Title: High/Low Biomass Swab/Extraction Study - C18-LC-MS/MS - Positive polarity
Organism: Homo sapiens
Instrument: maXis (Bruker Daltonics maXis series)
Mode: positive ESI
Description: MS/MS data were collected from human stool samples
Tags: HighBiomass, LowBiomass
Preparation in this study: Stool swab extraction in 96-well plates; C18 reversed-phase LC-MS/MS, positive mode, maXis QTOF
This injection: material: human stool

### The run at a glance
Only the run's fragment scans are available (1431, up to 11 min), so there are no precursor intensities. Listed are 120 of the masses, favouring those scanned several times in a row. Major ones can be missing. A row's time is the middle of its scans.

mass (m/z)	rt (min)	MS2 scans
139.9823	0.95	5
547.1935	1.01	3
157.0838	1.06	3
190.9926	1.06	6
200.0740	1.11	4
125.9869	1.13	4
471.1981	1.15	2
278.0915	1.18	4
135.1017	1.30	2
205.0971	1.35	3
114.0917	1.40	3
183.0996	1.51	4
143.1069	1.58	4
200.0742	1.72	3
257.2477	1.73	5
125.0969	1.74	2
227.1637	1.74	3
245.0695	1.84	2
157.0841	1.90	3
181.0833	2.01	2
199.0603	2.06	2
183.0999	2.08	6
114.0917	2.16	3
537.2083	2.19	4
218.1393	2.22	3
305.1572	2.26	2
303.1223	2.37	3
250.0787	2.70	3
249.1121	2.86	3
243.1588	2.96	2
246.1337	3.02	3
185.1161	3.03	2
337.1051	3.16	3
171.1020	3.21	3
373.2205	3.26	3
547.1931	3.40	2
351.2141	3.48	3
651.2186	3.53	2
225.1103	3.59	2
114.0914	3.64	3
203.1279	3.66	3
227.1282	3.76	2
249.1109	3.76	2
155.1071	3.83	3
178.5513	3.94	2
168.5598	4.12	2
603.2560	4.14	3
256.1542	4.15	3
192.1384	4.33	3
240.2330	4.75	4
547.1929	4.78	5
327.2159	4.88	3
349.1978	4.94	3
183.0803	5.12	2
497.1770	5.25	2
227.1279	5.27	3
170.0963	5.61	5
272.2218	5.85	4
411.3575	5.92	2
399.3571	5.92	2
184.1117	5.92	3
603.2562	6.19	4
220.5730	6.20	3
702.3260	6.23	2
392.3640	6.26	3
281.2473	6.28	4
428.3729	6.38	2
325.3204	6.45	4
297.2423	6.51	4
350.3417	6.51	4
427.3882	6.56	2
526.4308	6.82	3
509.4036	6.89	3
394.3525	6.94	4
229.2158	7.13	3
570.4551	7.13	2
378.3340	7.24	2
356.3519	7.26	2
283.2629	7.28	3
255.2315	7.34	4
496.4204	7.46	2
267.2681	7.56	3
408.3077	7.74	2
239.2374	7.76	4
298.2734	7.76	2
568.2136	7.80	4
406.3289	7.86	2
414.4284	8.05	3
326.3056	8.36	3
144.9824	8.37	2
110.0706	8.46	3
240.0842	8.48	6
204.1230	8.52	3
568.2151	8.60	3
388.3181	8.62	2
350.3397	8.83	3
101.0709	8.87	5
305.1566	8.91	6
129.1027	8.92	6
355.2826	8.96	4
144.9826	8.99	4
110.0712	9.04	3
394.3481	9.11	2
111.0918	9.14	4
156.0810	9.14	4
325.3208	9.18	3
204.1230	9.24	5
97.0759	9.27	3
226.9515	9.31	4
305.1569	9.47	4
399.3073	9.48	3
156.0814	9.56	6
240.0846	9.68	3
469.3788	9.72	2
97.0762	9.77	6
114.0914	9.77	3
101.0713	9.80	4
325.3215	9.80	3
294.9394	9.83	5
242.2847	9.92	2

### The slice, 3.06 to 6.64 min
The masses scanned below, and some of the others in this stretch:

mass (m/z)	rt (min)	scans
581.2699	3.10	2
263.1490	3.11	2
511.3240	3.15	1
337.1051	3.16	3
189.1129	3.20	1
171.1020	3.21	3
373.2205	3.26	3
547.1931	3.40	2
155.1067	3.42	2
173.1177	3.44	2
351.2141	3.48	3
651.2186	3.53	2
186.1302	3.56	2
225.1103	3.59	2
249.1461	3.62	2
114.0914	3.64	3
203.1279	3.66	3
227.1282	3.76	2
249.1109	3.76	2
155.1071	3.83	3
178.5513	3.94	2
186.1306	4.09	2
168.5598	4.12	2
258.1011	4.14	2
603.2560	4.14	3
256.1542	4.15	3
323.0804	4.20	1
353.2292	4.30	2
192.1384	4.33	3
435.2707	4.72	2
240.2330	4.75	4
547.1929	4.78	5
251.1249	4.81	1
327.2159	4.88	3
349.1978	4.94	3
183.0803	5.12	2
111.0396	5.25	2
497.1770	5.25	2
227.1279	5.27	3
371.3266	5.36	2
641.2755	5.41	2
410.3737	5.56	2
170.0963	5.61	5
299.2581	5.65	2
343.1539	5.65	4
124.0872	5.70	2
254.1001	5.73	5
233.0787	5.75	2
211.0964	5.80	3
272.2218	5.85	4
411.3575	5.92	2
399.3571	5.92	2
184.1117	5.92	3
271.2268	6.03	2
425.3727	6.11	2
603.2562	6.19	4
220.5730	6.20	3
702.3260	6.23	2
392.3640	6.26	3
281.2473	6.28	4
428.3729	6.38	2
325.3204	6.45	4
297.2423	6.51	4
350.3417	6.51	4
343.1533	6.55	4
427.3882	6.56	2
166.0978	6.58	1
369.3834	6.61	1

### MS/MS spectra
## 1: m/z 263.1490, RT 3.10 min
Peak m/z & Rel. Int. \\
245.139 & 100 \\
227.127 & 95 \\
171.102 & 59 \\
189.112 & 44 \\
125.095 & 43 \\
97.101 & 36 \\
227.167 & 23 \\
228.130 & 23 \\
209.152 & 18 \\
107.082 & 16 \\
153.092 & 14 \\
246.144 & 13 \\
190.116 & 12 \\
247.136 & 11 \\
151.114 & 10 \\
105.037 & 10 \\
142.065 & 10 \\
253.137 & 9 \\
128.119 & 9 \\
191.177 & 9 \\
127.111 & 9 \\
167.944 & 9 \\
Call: Likely formula C12H22O6 ([M+H]+, ion C12H23O6+).

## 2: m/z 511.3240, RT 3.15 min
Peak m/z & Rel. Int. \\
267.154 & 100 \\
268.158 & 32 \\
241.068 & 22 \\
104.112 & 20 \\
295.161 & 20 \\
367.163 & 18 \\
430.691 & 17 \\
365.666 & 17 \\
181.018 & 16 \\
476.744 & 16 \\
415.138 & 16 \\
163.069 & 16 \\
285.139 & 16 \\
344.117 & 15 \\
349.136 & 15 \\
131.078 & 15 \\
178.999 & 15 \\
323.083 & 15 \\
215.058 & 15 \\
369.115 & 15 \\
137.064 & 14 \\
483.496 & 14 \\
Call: Ion formula C26H48NaO8+; adduct and structure open. This scan alone may not settle the call. Some main peaks are unassigned, so the spectrum may be mixed.

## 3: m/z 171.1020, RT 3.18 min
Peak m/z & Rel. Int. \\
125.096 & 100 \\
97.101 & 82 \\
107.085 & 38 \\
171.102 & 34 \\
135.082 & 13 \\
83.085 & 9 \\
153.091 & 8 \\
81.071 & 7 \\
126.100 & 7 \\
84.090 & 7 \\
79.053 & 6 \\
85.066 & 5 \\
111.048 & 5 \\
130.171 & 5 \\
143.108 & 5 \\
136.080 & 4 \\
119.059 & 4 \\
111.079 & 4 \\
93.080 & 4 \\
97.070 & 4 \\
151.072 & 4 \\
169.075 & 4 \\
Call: Ion formula C9H15O3+; adduct and structure open.

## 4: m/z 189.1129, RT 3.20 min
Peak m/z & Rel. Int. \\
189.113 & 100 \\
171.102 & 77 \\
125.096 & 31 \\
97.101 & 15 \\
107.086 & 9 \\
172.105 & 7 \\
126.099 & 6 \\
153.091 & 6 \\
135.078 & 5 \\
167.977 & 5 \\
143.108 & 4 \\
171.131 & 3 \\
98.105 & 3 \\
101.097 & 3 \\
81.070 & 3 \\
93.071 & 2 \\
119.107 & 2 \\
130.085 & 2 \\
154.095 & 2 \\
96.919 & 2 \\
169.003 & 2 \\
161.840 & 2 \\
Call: C9H16O4, seen as [M+H]+. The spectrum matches Azelaic acid, O=C(O)CCCCCCCC(=O)O (MSI level 2). Shorthand FA 9:1;O2.

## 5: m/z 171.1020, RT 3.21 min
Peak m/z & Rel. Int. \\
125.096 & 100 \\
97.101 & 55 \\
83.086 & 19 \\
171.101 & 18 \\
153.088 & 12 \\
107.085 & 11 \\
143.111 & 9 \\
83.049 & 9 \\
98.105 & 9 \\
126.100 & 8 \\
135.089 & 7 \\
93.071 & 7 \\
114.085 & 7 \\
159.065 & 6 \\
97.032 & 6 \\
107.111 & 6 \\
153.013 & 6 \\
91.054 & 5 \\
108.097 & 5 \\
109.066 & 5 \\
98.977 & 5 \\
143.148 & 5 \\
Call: Appears at about the same time as scan 4, and the two masses fit one molecule, C9H16O4, as [M+H]+ there and [M+H-H2O]+ here. The ion is then C9H15O3+.
Structure candidates for C9H14O3 [M+H]+, most likely first: 3-butyl-3-methyloxolane-2,5-dione, CCCCC1(C)CC(=O)OC1=O 0.05 | 3,3,4,4-tetramethyloxane-2,6-dione, CC1(C)CC(=O)OC(=O)C1(C)C 0.05 | 3-methyl-3-propyloxane-2,6-dione, CCCC1(C)CCC(=O)OC1=O 0.03 | something else 0.87

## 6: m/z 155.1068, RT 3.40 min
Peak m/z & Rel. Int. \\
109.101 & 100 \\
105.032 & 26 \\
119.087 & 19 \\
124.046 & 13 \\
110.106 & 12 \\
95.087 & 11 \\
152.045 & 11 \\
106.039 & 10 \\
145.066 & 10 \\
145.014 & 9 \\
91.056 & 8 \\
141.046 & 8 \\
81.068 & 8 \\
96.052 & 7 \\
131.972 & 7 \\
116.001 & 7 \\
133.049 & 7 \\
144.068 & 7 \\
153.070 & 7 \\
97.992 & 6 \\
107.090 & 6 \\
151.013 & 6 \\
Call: Ion formula C9H15O2+; adduct and structure open.

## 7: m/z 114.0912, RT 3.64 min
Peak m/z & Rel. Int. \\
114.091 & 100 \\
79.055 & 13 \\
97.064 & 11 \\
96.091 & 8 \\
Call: Ion formula C6H12NO+; adduct and structure open.

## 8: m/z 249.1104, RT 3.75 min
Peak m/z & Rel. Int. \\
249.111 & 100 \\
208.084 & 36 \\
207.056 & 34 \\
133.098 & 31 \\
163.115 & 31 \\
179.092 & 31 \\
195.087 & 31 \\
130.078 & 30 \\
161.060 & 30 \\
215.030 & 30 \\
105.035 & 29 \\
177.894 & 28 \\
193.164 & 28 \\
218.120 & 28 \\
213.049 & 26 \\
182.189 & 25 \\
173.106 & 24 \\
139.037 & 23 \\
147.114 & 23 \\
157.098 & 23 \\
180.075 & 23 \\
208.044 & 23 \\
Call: Ion formula C12H18NaO4+; adduct and structure open. This ion alone may not settle the call. Some main peaks are unassigned, so the spectrum may be mixed.

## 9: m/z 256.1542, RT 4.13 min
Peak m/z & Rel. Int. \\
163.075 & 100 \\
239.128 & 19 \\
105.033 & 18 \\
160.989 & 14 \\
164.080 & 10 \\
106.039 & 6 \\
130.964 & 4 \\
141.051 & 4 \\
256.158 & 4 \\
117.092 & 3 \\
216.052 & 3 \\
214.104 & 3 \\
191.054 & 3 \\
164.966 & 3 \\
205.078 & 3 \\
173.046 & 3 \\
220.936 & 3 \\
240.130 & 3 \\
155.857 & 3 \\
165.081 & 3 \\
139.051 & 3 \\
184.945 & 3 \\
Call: Assigned product ions: 239.128 C13H19O4+, 163.075 C10H11O2+, 105.033 C7H5O+. Likely formula C13H18O4 ([M+NH4]+, ion C13H22NO4+).
Structure candidates for C13H18O4 [M+NH4]+, most likely first: 1-(2-hydroxypropoxy)propan-2-yl benzoate, CC(O)COCC(C)OC(=O)c1ccccc1 0.28 | 1-(1-hydroxypropan-2-yloxy)propan-2-yl benzoate, CC(CO)OCC(C)OC(=O)c1ccccc1 0.09 | 2-(2-hydroxypropoxy)propyl benzoate, CC(O)COC(C)COC(=O)c1ccccc1 0.07 | 2-(1-hydroxypropan-2-yloxy)propyl benzoate, CC(CO)OC(C)COC(=O)c1ccccc1 0.03 | something else 0.53

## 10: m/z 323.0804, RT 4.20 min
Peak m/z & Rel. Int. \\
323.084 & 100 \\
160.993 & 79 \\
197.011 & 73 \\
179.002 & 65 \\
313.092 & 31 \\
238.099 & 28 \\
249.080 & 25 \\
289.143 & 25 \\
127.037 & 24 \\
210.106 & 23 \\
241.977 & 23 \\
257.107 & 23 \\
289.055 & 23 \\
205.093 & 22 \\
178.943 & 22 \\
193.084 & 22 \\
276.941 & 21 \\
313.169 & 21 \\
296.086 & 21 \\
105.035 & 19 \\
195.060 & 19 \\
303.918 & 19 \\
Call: Mass differences fit C2H2O3 to 249.080.

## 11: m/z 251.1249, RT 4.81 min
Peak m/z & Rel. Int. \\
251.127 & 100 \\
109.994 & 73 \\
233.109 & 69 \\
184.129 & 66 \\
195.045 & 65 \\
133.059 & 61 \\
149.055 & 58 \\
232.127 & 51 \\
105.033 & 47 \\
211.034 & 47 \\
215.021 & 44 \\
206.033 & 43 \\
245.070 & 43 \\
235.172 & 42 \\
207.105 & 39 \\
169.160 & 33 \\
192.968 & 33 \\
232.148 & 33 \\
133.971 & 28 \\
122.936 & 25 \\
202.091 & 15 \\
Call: Best ion formula, uncertain: C12H20NaO4+. This ion alone may not settle the call. Some main peaks are unassigned, so the spectrum may be mixed.

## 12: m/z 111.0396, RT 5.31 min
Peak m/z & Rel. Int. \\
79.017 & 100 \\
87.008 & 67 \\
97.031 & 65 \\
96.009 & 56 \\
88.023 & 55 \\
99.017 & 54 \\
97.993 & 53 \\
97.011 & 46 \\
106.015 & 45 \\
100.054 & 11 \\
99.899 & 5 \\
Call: Unassigned.

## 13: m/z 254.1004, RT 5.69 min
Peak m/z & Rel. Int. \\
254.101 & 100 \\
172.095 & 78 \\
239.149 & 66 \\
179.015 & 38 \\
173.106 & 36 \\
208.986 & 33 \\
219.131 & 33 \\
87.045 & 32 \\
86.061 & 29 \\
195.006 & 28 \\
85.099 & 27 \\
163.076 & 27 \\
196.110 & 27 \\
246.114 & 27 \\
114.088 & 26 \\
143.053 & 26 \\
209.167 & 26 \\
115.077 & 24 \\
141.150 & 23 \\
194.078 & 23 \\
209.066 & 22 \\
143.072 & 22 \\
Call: Mass differences fit C2H4O2 to 194.078. Best ion formula, uncertain: C10H17NNaO5+. This scan alone may not settle the call.

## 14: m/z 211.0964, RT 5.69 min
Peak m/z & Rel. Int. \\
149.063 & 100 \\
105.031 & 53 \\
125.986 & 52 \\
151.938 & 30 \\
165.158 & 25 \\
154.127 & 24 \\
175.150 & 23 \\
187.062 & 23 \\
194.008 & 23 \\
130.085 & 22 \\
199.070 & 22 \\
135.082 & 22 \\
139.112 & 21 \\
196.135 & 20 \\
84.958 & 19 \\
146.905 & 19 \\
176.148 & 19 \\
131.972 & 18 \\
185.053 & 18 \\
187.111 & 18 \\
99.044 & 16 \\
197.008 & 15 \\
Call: Best ion formula, uncertain: C11H15O4+. This scan alone may not settle the call. Some main peaks are unassigned, so the spectrum may be mixed.

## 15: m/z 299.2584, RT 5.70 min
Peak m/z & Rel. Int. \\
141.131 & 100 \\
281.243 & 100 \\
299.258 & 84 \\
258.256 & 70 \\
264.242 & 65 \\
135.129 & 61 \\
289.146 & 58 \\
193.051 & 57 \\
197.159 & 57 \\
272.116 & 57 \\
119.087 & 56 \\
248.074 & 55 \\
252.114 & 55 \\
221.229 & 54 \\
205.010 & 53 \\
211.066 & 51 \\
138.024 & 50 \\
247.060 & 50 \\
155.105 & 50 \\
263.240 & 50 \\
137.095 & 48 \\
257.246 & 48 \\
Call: Mass differences fit C2H2O to 257.246. Best ion formula, uncertain: C18H35O3+. Some main peaks are unassigned, so the spectrum may be mixed.

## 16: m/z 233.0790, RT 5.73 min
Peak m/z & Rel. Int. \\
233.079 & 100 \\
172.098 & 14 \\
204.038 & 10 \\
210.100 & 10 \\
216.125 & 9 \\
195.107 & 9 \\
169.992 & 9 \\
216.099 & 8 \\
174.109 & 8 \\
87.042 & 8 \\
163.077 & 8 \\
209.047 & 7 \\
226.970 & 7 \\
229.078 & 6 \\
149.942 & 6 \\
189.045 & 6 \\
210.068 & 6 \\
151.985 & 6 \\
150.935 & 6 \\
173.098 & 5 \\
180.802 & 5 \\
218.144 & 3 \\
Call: Best ion formula, uncertain: C11H14NaO4+. This ion alone may not settle the call.

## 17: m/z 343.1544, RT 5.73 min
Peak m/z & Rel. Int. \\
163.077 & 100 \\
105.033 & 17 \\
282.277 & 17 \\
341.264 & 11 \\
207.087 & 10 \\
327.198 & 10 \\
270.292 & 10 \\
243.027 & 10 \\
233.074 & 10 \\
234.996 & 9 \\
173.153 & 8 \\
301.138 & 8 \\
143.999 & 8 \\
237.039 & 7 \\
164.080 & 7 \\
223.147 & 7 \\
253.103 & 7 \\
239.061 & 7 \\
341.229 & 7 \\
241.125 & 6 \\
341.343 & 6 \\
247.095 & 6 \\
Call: Assigned ions: 243.027 C13H7O5+, 223.147 C17H19+, 163.077 C10H11O2+, 105.033 C7H5O+. Likely Di(propylene glycol) dibenzoate, CC(COCC(C)OC(=O)c1ccccc1)OC(=O)c1ccccc1 or a close isomer (C20H22O5, [M+H]+).
Structure candidates for C20H22O5 [M+H]+, most likely first: Di(propylene glycol) dibenzoate, CC(COCC(C)OC(=O)c1ccccc1)OC(=O)c1ccccc1 0.43 | 3-(3-benzoyloxypropoxy)propyl benzoate, O=C(OCCCOCCCOC(=O)c1ccccc1)c1ccccc1 0.06 | 2-(2-benzoyloxypropoxy)propyl benzoate, CC(COC(=O)c1ccccc1)OCC(C)OC(=O)c1ccccc1 0.04 | something else 0.47

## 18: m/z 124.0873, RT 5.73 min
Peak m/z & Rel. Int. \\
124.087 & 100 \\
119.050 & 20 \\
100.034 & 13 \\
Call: Best ion formula, uncertain: C6H10N3+. This scan alone may not settle the call.

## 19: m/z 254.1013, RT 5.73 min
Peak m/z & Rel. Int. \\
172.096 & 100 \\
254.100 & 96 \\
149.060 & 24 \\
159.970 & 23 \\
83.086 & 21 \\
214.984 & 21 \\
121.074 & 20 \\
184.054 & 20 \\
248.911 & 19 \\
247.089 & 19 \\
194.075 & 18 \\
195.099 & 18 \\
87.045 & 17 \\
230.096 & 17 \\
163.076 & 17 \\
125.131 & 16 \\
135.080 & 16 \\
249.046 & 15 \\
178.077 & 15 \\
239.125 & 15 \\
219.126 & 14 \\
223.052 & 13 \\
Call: Best ion formula, uncertain: C10H17NNaO5+. This scan alone may not settle the call.

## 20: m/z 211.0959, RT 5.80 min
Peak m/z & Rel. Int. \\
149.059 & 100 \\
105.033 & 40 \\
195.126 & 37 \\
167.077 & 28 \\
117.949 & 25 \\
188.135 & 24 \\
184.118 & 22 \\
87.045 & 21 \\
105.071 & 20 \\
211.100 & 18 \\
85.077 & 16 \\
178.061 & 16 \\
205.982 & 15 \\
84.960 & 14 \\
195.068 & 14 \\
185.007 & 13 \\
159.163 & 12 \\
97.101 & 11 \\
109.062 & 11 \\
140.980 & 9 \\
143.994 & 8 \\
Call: Ion formula C11H15O4+; adduct and structure open. This scan alone may not settle the call.

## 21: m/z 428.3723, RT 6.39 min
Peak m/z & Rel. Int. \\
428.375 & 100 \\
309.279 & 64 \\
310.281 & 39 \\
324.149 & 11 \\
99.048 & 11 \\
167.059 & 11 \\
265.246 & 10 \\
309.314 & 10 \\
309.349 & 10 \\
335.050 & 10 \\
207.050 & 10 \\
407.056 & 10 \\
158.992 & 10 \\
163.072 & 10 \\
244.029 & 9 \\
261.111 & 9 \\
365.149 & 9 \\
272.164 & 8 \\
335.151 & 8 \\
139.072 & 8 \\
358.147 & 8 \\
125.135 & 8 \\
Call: Best ion formula, uncertain: C25H50NO4+. This scan alone may not settle the call.

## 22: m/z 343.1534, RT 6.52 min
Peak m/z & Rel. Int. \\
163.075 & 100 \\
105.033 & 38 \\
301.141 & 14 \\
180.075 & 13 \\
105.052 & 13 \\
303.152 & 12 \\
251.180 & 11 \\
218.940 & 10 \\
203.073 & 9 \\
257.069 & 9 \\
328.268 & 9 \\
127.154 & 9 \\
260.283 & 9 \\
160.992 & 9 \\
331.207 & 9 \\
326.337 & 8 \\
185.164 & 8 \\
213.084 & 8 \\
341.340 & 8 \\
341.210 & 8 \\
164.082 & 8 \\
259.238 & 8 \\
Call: Mass differences fit C2H2O to 301.141. Tentatively Di(propylene glycol) dibenzoate, CC(COCC(C)OC(=O)c1ccccc1)OC(=O)c1ccccc1 (C20H22O5, [M+H]+). Class: Benzene and substituted derivatives.
Structure candidates for C20H22O5 [M+H]+, most likely first: Di(propylene glycol) dibenzoate, CC(COCC(C)OC(=O)c1ccccc1)OC(=O)c1ccccc1 0.54 | 3-(3-benzoyloxypropoxy)propyl benzoate, O=C(OCCCOCCCOC(=O)c1ccccc1)c1ccccc1 0.07 | 2-(2-benzoyloxypropoxy)propyl benzoate, CC(COC(=O)c1ccccc1)OCC(C)OC(=O)c1ccccc1 0.07 | something else 0.32

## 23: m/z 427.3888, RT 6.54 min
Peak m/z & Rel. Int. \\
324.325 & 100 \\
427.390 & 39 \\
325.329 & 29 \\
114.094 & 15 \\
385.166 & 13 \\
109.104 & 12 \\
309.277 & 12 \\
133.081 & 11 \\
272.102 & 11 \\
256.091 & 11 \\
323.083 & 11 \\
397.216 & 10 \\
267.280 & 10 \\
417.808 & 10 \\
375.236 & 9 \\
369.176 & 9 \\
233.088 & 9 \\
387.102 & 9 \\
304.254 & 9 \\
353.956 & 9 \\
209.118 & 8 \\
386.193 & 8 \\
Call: Ion formula C25H51N2O3+; adduct and structure open. This scan alone may not settle the call.

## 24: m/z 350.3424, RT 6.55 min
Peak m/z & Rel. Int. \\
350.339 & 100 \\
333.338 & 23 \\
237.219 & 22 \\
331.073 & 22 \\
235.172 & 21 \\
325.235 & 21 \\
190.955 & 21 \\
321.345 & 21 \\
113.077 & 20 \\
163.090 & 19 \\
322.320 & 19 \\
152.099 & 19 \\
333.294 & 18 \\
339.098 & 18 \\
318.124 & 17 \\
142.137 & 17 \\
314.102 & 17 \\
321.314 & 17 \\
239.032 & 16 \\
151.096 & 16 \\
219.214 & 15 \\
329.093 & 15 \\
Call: Best ion formula, uncertain: C23H44NO+. This ion alone may not settle the call. Some main peaks are unassigned, so the spectrum may be mixed.

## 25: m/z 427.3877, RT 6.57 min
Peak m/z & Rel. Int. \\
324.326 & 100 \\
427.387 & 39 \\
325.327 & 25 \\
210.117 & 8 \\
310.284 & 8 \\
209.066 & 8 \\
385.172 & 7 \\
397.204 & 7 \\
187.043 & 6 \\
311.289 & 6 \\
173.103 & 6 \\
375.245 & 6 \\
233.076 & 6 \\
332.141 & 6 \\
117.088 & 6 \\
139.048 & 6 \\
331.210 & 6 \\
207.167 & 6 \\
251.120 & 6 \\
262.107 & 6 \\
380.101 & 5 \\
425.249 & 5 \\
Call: [M+H]+ of C25H50N2O3; a weak lead is carboxymethyl-dimethyl-[3-(octadecanoylamino)propyl]azanium, CCCCCCCCCCCCCCCCCC(=O)NCCC[N+](C)(C)CC(=O)[O-] or something close to it. This scan alone may not settle the call.

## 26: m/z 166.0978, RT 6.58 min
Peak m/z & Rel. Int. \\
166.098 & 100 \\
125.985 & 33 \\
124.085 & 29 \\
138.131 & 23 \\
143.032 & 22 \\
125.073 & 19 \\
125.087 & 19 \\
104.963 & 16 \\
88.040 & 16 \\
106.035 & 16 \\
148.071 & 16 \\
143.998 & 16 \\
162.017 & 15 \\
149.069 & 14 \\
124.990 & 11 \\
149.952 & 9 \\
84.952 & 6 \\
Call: By mass alone: 125.073 C6H9N2O+.

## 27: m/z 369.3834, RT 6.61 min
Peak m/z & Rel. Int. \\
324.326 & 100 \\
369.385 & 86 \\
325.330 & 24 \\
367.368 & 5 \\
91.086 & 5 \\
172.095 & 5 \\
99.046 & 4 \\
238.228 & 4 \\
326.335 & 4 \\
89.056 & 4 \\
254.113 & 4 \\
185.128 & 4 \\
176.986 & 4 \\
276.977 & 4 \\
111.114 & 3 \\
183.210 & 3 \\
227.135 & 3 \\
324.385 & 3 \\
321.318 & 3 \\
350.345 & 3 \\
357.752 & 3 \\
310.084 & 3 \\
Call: Mass differences fit C2H7N to 324.326. Formula candidates: C23H49N2O+ 0.16.

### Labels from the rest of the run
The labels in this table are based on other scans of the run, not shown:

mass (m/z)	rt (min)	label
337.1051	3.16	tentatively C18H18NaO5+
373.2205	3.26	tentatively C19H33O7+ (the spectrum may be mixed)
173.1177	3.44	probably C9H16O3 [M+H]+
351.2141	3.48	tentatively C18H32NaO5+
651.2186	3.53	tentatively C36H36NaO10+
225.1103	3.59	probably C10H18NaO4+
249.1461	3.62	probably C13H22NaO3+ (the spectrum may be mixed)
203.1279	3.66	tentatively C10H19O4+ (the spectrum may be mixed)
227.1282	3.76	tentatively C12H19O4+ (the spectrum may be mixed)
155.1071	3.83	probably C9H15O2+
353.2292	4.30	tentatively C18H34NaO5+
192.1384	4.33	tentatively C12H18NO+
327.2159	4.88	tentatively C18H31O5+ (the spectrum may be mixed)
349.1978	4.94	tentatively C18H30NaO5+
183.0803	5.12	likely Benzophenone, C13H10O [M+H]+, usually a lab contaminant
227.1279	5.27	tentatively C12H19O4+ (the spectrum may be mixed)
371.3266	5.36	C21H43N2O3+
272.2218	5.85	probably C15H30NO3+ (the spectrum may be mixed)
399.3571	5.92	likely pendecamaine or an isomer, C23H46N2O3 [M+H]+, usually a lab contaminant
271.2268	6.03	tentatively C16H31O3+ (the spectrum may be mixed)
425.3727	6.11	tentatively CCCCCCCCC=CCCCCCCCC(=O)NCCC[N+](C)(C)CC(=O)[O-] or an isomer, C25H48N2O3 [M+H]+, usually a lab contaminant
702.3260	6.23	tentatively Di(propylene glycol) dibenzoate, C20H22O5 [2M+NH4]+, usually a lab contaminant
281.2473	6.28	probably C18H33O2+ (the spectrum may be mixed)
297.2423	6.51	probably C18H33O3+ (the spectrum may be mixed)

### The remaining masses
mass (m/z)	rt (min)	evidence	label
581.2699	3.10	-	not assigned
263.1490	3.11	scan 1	probably C12H22O6 [M+H]+
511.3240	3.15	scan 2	probably C26H48NaO8+ (the spectrum may be mixed)
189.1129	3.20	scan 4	putatively Azelaic acid, C9H16O4 [M+H]+
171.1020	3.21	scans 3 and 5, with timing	probably [M+H-H2O]+ of the molecule that gives 189.1129 (putatively Azelaic acid)
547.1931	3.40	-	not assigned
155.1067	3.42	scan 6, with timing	probably [M+H-H2O]+ of the molecule that gives 173.1177 (C9H16O3)
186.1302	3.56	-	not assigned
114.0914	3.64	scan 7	C6H12NO+
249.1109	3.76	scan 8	probably C12H18NaO4+ (the spectrum may be mixed)
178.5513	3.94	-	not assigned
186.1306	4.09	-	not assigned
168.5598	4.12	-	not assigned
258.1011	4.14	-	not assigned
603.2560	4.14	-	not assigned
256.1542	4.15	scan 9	probably C13H18O4 [M+NH4]+
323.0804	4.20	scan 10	not assigned
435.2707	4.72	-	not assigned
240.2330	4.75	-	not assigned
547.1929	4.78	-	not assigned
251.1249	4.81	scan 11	tentatively C12H20NaO4+ (the spectrum may be mixed)
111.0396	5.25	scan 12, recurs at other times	not assigned (perhaps background, or a peak's tail)
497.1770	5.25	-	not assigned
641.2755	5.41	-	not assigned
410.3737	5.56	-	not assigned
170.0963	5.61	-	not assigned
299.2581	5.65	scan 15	tentatively C18H35O3+ (the spectrum may be mixed)
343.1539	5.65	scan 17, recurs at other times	likely Di(propylene glycol) dibenzoate or an isomer, C20H22O5 [M+H]+, usually a lab contaminant (perhaps background, or a peak's tail)
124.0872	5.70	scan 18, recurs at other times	tentatively C6H10N3+ (perhaps background, or a peak's tail)
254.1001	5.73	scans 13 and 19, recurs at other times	tentatively C10H17NNaO5+ (perhaps background, or a peak's tail)
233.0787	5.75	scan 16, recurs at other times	tentatively C11H14NaO4+ (perhaps background, or a peak's tail)
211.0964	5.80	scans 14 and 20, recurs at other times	tentatively C11H15O4+ (the spectrum may be mixed) (perhaps background, or a peak's tail)
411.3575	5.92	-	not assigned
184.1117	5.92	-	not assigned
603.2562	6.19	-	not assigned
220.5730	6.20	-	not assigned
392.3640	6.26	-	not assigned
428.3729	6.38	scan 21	tentatively C25H50NO4+
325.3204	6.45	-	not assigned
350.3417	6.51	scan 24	tentatively C23H44NO+ (the spectrum may be mixed)
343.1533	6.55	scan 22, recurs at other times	tentatively Di(propylene glycol) dibenzoate, C20H22O5 [M+H]+, usually a lab contaminant (perhaps background, or a peak's tail)
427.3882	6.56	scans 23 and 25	tentatively carboxymethyl-dimethyl-[3-(octadecanoylamino)propyl]azanium or an isomer, C25H50N2O3 [M+H]+, usually a lab contaminant
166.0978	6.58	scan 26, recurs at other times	not assigned (perhaps background, or a peak's tail)
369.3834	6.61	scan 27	not assigned

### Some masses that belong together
- At 3.20 min, 2 masses probably come from one molecule, putatively Azelaic acid (C9H16O4): 189.1129 [M+H]+ and 171.1020 [M+H-H2O]+.
- At 3.44 min, 2 masses probably come from one molecule, C9H16O3: 173.1177 [M+H]+ and 155.1067 [M+H-H2O]+.